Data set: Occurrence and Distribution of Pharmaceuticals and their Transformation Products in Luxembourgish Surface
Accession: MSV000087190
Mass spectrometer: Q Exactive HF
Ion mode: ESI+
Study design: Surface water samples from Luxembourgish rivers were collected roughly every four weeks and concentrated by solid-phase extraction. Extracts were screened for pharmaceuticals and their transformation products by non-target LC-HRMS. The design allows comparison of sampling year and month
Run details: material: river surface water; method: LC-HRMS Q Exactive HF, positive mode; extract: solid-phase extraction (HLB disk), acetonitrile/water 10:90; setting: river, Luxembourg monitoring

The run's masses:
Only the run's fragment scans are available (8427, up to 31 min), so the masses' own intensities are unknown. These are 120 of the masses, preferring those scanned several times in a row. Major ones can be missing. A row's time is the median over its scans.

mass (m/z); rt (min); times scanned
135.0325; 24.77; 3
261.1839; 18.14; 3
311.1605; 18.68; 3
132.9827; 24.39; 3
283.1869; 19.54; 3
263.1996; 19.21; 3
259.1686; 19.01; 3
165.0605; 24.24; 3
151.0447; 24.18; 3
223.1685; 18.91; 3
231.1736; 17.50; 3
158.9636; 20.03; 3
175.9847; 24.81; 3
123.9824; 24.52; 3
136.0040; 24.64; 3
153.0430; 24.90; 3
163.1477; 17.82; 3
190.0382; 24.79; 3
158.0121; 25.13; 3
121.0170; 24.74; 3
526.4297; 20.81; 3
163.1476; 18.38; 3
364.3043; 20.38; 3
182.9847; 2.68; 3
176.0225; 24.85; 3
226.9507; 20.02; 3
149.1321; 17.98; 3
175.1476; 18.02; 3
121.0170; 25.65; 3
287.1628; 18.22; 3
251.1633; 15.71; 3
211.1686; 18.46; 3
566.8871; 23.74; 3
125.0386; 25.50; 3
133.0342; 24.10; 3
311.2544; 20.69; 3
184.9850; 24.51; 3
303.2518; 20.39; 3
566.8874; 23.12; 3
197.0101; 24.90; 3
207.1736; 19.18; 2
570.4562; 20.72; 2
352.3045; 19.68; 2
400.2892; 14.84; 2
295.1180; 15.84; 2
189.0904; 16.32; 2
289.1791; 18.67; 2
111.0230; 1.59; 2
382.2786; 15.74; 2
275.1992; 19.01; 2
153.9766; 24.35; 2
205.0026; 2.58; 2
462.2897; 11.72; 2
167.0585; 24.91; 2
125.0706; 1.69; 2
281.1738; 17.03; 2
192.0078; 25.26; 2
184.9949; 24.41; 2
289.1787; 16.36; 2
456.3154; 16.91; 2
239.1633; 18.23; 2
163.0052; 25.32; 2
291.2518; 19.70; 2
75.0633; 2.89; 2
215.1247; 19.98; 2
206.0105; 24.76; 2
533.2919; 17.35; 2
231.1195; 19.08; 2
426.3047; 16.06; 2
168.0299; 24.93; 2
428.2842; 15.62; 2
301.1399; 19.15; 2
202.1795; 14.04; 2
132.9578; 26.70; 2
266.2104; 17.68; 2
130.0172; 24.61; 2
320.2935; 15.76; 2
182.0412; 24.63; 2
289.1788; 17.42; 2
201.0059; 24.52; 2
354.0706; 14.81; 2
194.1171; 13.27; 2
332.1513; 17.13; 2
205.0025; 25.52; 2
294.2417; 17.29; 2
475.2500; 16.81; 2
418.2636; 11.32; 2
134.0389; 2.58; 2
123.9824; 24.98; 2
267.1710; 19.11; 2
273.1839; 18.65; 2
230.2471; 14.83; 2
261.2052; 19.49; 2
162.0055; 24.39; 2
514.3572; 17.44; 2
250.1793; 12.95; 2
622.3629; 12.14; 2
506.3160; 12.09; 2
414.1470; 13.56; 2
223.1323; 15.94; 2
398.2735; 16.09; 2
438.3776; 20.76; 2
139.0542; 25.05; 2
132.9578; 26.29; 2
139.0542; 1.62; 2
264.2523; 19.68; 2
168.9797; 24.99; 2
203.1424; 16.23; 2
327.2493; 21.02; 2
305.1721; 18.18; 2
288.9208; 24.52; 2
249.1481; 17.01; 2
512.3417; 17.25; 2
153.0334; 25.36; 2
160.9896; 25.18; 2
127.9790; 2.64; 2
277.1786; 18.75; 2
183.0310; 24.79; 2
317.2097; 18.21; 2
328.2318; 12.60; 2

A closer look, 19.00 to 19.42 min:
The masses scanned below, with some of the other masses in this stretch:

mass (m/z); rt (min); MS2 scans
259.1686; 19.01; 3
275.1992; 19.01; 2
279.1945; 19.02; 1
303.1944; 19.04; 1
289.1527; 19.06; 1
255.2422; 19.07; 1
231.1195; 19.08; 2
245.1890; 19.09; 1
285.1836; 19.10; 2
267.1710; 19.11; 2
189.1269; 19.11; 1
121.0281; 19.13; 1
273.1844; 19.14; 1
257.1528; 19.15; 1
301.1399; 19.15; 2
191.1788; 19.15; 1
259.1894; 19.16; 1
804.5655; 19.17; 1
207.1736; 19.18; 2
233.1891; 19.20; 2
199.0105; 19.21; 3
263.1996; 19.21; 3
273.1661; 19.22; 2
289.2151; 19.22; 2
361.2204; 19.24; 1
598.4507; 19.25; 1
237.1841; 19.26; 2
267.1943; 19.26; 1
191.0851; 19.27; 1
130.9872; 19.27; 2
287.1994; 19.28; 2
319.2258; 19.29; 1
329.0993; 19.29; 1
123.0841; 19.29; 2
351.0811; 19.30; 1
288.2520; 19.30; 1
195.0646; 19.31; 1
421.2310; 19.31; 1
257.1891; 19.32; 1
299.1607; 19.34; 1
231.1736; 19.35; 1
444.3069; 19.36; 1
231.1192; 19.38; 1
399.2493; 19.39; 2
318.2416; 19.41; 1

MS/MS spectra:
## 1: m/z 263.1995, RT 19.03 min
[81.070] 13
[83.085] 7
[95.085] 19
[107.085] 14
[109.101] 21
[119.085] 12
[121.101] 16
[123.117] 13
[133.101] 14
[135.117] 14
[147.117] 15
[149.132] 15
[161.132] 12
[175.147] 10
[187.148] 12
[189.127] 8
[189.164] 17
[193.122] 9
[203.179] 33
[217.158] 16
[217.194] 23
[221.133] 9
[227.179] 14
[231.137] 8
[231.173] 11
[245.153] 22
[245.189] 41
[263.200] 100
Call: The ion is C17H27O2+. Confidence 0.99.
Peaks:
  263.200 = precursor
  245.189 = C17H25O+
  231.173 = C16H23O+
  227.179 = C17H23+
  217.194 = C16H25+
  217.158 = C15H21O+
  203.179 = C15H23+
  193.122 = C12H17O2+
  189.164 = C14H21+
  189.127 = C13H17O+
  187.148 = C14H19+
  175.147 = C13H19+
  161.132 = C12H17+
  149.132 = C11H17+
  147.117 = C11H15+
  135.117 = C10H15+
  133.101 = C10H13+
  123.117 = C9H15+
  121.101 = C9H13+
  119.085 = C9H11+
  109.101 = C8H13+
  107.085 = C8H11+
  95.085 = C7H11+
  83.085 = C6H11+
  81.070 = C6H9+

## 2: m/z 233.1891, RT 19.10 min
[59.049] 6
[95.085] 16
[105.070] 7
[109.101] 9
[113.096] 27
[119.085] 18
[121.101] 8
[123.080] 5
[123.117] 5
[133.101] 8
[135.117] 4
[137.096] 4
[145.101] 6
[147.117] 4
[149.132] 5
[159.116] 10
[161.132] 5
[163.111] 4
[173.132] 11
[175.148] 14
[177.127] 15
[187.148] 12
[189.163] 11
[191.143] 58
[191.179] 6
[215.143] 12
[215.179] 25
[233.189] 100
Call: The ion is C16H25O+. Confidence 1.00.
Peaks:
  233.189 = precursor
  215.179 = C16H23+
  191.179 = C14H23+
  191.143 = C13H19O+
  189.163 = C14H21+
  187.148 = C14H19+
  177.127 = C12H17O+
  175.148 = C13H19+
  173.132 = C13H17+
  163.111 = C11H15O+
  161.132 = C12H17+
  159.116 = C12H15+
  149.132 = C11H17+
  147.117 = C11H15+
  145.101 = C11H13+
  137.096 = C9H13O+
  135.117 = C10H15+
  133.101 = C10H13+
  123.117 = C9H15+
  123.080 = C8H11O+
  121.101 = C9H13+
  119.085 = C9H11+
  113.096 = C7H13O+
  109.101 = C8H13+
  105.070 = C8H9+
  95.085 = C7H11+
  59.049 = C3H7O+

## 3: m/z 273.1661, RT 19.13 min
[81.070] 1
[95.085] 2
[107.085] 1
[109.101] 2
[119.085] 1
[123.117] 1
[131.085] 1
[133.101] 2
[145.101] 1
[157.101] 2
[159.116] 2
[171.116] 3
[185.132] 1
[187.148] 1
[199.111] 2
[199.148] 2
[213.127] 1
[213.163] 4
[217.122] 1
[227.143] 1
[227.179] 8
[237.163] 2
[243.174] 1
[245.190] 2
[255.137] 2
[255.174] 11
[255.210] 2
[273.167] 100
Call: Best ion formula, uncertain: C18H23O2+. What was isolated is the M+2 isotope of that ion. Confidence 0.72.

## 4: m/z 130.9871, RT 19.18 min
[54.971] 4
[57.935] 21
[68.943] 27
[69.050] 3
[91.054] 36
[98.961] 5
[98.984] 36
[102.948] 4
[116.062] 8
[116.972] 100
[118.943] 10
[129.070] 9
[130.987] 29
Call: Reads as inorganic or metal-containing ion. Confidence 0.80.

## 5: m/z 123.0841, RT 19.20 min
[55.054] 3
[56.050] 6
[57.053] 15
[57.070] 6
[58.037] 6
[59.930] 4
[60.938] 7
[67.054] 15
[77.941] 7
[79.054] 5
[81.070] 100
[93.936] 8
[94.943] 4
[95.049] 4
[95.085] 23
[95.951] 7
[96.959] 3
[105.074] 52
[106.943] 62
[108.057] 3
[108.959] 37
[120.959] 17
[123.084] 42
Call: Reads as inorganic or metal-containing ion. A better scan would help confirm this. Confidence 0.78.

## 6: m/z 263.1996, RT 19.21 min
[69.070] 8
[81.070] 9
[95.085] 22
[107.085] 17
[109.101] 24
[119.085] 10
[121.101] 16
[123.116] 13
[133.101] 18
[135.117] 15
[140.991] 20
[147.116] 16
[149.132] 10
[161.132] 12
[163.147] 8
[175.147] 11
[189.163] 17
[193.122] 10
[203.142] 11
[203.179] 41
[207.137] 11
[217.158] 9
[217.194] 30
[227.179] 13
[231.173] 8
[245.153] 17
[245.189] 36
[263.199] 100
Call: The ion is C17H27O2+. Confidence 0.99.
Peaks:
  263.199 = precursor
  245.189 = C17H25O+
  231.173 = C16H23O+
  227.179 = C17H23+
  217.194 = C16H25+
  217.158 = C15H21O+
  207.137 = C13H19O2+
  203.179 = C15H23+
  203.142 = C14H19O+
  193.122 = C12H17O2+
  189.163 = C14H21+
  175.147 = C13H19+
  163.147 = C12H19+
  161.132 = C12H17+
  149.132 = C11H17+
  147.116 = C11H15+
  135.117 = C10H15+
  133.101 = C10H13+
  123.116 = C9H15+
  121.101 = C9H13+
  119.085 = C9H11+
  109.101 = C8H13+
  107.085 = C8H11+
  95.085 = C7H11+
  81.070 = C6H9+
  69.070 = C5H9+

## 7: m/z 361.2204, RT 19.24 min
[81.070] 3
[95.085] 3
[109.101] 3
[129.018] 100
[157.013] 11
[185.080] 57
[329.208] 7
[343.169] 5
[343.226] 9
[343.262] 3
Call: Likely Tributyl citrate, CCCCOC(=O)CC(O)(CC(=O)OCCCC)C(=O)OCCCC or a close isomer (C18H32O7, [M+H]+). Confidence 0.81. Class: Carboxylic acids and derivatives.
Peaks:
  185.080 = C9H13O4+
  157.013 = C6H5O5+
  129.018 = C5H5O4+
Candidates for C18H32O7 [M+H]+, with the chance of each:
  Tributyl citrate, CCCCOC(=O)CC(O)(CC(=O)OCCCC)C(=O)OCCCC 0.22
  tris(2-methylpropyl) 2-hydroxypropane-1,2,3-tricarboxylate, CC(C)COC(=O)CC(O)(CC(=O)OCC(C)C)C(=O)OCC(C)C 0.11
  5-hexoxy-3-hexoxycarbonyl-3-hydroxy-5-oxopentanoic acid, CCCCCCOC(=O)CC(O)(CC(=O)O)C(=O)OCCCCCC 0.07
  CCCCCCOC(=O)CC(O)(CC(=O)OCCCCCC)C(=O)O 0.06
  tributyl 1-hydroxypropane-1,2,3-tricarboxylate, CCCCOC(=O)CC(C(=O)OCCCC)C(O)C(=O)OCCCC 0.05
  something else 0.49

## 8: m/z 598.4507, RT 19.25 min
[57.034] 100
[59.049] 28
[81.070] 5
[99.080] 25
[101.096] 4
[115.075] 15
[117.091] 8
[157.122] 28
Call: C30H64NO10+; most likely C30H60O10 as [M+NH4]+. No structure assigned. Confidence 0.95.
Peaks:
  157.122 = C9H17O2+
  117.091 = C6H13O2+
  115.075 = C6H11O2+
  101.096 = C6H13O+
  99.080 = C6H11O+
  81.070 = C6H9+
  59.049 = C3H7O+
  57.034 = C3H5O+
Candidates for C30H60O10 [M+NH4]+, with the chance of each:
  C=CCOCC(C)OCC(C)OCC(C)OCC(C)OCC(C)OCC(C)OCC(C)OCC(C)OCC(C)O (in silico) 0.18
  C=CCOC(C)COC(C)COC(C)COC(C)COC(C)COC(C)COC(C)COC(C)COC(C)CO (in silico) 0.05
  something else 0.77

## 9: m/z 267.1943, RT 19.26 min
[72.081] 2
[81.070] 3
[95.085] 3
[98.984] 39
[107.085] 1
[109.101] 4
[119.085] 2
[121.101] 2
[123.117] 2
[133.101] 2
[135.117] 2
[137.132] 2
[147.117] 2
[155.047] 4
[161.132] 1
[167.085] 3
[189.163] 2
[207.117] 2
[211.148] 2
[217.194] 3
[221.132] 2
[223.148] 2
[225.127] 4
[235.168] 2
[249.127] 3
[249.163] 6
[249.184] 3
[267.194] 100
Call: The ion is C16H27O3+. A better scan would help confirm this.

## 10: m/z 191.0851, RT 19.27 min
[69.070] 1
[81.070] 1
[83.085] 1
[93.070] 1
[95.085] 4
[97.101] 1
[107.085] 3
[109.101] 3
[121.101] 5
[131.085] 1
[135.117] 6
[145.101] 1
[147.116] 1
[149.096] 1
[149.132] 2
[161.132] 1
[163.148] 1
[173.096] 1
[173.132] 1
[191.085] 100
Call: The ion is C15H11+. Another ion of the same compound would help confirm this.

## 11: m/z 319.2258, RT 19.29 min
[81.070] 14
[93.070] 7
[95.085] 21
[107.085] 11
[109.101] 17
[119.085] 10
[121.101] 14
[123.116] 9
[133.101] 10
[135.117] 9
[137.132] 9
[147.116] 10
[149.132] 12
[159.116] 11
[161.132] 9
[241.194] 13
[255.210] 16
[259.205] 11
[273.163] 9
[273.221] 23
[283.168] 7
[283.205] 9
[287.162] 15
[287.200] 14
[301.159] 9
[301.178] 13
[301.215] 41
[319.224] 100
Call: The ion is C20H31O3+. Confidence 1.00.
Peaks:
  319.224 = precursor
  301.215 = C20H29O2+
  287.200 = C19H27O2+
  283.205 = C20H27O+
  273.221 = C19H29O+
  259.205 = C18H27O+
  255.210 = C19H27+
  241.194 = C18H25+
  161.132 = C12H17+
  159.116 = C12H15+
  149.132 = C11H17+
  147.116 = C11H15+
  137.132 = C10H17+
  135.117 = C10H15+
  133.101 = C10H13+
  123.116 = C9H15+
  121.101 = C9H13+
  119.085 = C9H11+
  109.101 = C8H13+
  107.085 = C8H11+
  95.085 = C7H11+
  93.070 = C7H9+
  81.070 = C6H9+

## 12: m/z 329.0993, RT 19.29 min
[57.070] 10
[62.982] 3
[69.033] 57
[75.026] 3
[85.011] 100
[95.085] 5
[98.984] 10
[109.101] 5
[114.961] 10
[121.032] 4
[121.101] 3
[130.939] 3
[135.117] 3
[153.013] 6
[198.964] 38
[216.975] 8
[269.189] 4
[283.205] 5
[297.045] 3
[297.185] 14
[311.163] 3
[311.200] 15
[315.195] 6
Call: C12H26O4PS2+; most likely C12H25O4PS2 as [M+H]+. No structure assigned. Another ion of the same compound would help confirm this. Confidence 0.88.
Peaks:
  216.975 = C4H10O4PS2+
  198.964 = C4H8O3PS2+
  114.961 = H4O3PS+
  109.101 = C8H13+
  98.984 = H4O4P+
  95.085 = C7H11+
  85.011 = C4H5S+
  69.033 = C4H5O+
  57.070 = C4H9+

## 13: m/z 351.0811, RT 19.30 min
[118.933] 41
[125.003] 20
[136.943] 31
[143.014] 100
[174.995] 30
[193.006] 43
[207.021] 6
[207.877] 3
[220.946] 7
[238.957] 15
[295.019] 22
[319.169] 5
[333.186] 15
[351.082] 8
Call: Appears at about the same time as scan 12, and the two masses fit one molecule, C12H25O4PS2, as [M+H]+ there and [M+Na]+ here. So this ion is probably C12H25NaO4PS2+.
Peaks:
  351.082 = precursor
  295.019 = C8H17NaO4PS2+
  238.957 = C4H9NaO4PS2+
  220.946 = C4H7NaO3PS2+
  207.021 = C5H13NaO3PS+
  125.003 = C4H6NaOS+

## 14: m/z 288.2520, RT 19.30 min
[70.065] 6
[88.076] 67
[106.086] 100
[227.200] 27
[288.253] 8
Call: [M+H]+, C16H33NO3, CCCCCCCCCCCC(=O)N(CCO)CCO, Lauryl diethanolamide [level 2] The spectrum does not place double bonds or branches. Belongs to Lipids and lipid-like molecules > Fatty Acyls.
Peaks:
  288.253 = precursor
  227.200 = C14H27O2+
  106.086 = C4H12NO2+
  88.076 = C4H10NO+
  70.065 = C4H8N+

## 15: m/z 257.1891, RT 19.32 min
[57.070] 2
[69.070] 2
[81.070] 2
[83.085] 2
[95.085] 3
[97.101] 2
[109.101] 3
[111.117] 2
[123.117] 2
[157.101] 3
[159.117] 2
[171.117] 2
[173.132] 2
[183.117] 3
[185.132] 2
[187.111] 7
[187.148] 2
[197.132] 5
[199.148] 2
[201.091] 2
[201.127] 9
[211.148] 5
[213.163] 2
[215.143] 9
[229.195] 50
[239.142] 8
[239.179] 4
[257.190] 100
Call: The ion is C18H25O+. Confidence 1.00.
Peaks:
  257.190 = precursor
  239.179 = C18H23+
  229.195 = C17H25+
  215.143 = C15H19O+
  211.148 = C16H19+
  201.127 = C14H17O+
  199.148 = C15H19+
  197.132 = C15H17+
  187.111 = C13H15O+
  183.117 = C14H15+
  173.132 = C13H17+
  171.117 = C13H15+
  159.117 = C12H15+
  157.101 = C12H13+
  123.117 = C9H15+
  109.101 = C8H13+
  95.085 = C7H11+
  83.085 = C6H11+
  81.070 = C6H9+
  69.070 = C5H9+
  57.070 = C4H9+

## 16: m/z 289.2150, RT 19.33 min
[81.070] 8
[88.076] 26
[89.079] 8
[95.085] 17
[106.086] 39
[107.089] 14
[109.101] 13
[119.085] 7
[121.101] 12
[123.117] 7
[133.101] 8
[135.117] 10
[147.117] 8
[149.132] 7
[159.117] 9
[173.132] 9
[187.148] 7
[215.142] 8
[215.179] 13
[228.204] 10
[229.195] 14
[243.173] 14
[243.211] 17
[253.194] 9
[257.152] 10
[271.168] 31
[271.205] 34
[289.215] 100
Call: The ion is C19H29O2+. Confidence 1.00.
Peaks:
  289.215 = precursor
  271.205 = C19H27O+
  253.194 = C19H25+
  243.211 = C18H27+
  243.173 = C17H23O+
  229.195 = C17H25+
  215.179 = C16H23+
  215.142 = C15H19O+
  187.148 = C14H19+
  173.132 = C13H17+
  159.117 = C12H15+
  149.132 = C11H17+
  147.117 = C11H15+
  135.117 = C10H15+
  133.101 = C10H13+
  123.117 = C9H15+
  121.101 = C9H13+
  119.085 = C9H11+
  109.101 = C8H13+
  95.085 = C7H11+
  81.070 = C6H9+

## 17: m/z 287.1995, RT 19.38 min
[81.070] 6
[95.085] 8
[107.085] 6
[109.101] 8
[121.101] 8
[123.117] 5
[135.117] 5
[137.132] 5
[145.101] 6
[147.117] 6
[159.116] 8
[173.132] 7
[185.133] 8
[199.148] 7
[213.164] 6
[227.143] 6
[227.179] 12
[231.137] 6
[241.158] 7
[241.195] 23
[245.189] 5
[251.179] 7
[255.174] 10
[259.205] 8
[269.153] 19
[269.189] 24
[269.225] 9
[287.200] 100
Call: The ion is C19H27O2+. Confidence 0.99.
Peaks:
  287.200 = precursor
  269.189 = C19H25O+
  259.205 = C18H27O+
  255.174 = C18H23O+
  251.179 = C19H23+
  245.189 = C17H25O+
  241.195 = C18H25+
  241.158 = C17H21O+
  231.137 = C15H19O2+
  227.179 = C17H23+
  227.143 = C16H19O+
  213.164 = C16H21+
  199.148 = C15H19+
  185.133 = C14H17+
  173.132 = C13H17+
  159.116 = C12H15+
  147.117 = C11H15+
  145.101 = C11H13+
  137.132 = C10H17+
  135.117 = C10H15+
  123.117 = C9H15+
  121.101 = C9H13+
  109.101 = C8H13+
  107.085 = C8H11+
  95.085 = C7H11+
  81.070 = C6H9+

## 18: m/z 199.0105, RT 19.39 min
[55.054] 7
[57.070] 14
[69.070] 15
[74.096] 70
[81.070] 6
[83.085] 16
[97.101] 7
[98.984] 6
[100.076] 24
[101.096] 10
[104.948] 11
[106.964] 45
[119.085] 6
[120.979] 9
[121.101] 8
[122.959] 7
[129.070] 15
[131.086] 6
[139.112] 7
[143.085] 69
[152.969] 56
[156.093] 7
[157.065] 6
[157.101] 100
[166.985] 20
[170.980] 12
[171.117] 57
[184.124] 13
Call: Probably not a sample metabolite as such: nickel adduct ion, NiC4H13O5+. Confidence 0.73.

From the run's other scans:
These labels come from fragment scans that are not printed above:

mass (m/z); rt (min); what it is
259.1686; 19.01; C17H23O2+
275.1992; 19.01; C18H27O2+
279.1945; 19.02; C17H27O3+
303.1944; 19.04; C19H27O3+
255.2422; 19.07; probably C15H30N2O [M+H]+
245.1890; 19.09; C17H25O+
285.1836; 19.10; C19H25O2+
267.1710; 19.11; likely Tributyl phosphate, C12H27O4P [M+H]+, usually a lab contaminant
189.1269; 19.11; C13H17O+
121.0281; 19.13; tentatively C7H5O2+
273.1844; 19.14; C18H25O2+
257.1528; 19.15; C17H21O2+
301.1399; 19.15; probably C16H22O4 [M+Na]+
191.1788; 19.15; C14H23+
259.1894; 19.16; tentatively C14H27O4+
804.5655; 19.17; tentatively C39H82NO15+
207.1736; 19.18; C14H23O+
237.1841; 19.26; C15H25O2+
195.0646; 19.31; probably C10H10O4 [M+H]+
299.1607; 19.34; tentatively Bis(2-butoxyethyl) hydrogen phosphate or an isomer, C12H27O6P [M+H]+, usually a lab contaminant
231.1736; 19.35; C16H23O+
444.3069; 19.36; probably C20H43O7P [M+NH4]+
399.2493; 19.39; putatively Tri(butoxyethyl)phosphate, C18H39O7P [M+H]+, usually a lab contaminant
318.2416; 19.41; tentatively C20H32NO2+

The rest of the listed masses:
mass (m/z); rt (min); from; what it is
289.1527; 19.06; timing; probably [M+Na]+ of the molecule that gives 267.1710 (likely Tributyl phosphate), usually a lab contaminant
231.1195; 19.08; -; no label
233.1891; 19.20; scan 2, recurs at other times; C16H25O+ (perhaps background, or a peak's tail)
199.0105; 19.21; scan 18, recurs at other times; probably a nickel adduct ion (perhaps background, or a peak's tail)
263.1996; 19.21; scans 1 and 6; C17H27O2+
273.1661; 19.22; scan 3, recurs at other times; perhaps an isotope peak of C18H23O2+ (perhaps background, or a peak's tail)
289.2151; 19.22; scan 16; C19H29O2+
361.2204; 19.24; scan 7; likely Tributyl citrate or an isomer, C18H32O7 [M+H]+, usually a lab contaminant
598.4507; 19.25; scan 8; probably C30H60O10 [M+NH4]+
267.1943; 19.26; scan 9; probably C16H27O3+
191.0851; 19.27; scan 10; probably C15H11+
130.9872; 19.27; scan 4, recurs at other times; probably an inorganic or metal-containing ion (perhaps background, or a peak's tail)
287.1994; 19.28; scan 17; C19H27O2+
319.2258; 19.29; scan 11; C20H31O3+
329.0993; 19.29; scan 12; probably C12H25O4PS2 [M+H]+
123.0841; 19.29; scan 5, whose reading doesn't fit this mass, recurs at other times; no label (perhaps background, or a peak's tail)
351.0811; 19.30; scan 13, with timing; probably [M+Na]+ of the molecule that gives 329.0993 (C12H25O4PS2)
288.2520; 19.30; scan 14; putatively Lauryl diethanolamide or an isomer, C16H33NO3 [M+H]+, usually a lab contaminant
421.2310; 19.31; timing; probably [M+Na]+ of the molecule that gives 399.2493 (putatively Tri(butoxyethyl)phosphate), usually a lab contaminant
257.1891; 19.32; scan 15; C18H25O+
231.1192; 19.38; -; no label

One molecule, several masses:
- At 19.11 min, 2 masses probably come from one molecule, likely Tributyl phosphate (C12H27O4P), usually a lab contaminant: 267.1710 [M+H]+ and 289.1527 [M+Na]+.
- At 19.29 min, 2 masses probably come from one molecule, C12H25O4PS2: 329.0993 [M+H]+ and 351.0811 [M+Na]+.
- At 19.39 min, 2 masses probably come from one molecule, putatively Tri(butoxyethyl)phosphate (C18H39O7P), usually a lab contaminant: 399.2493 [M+H]+ and 421.2310 [M+Na]+.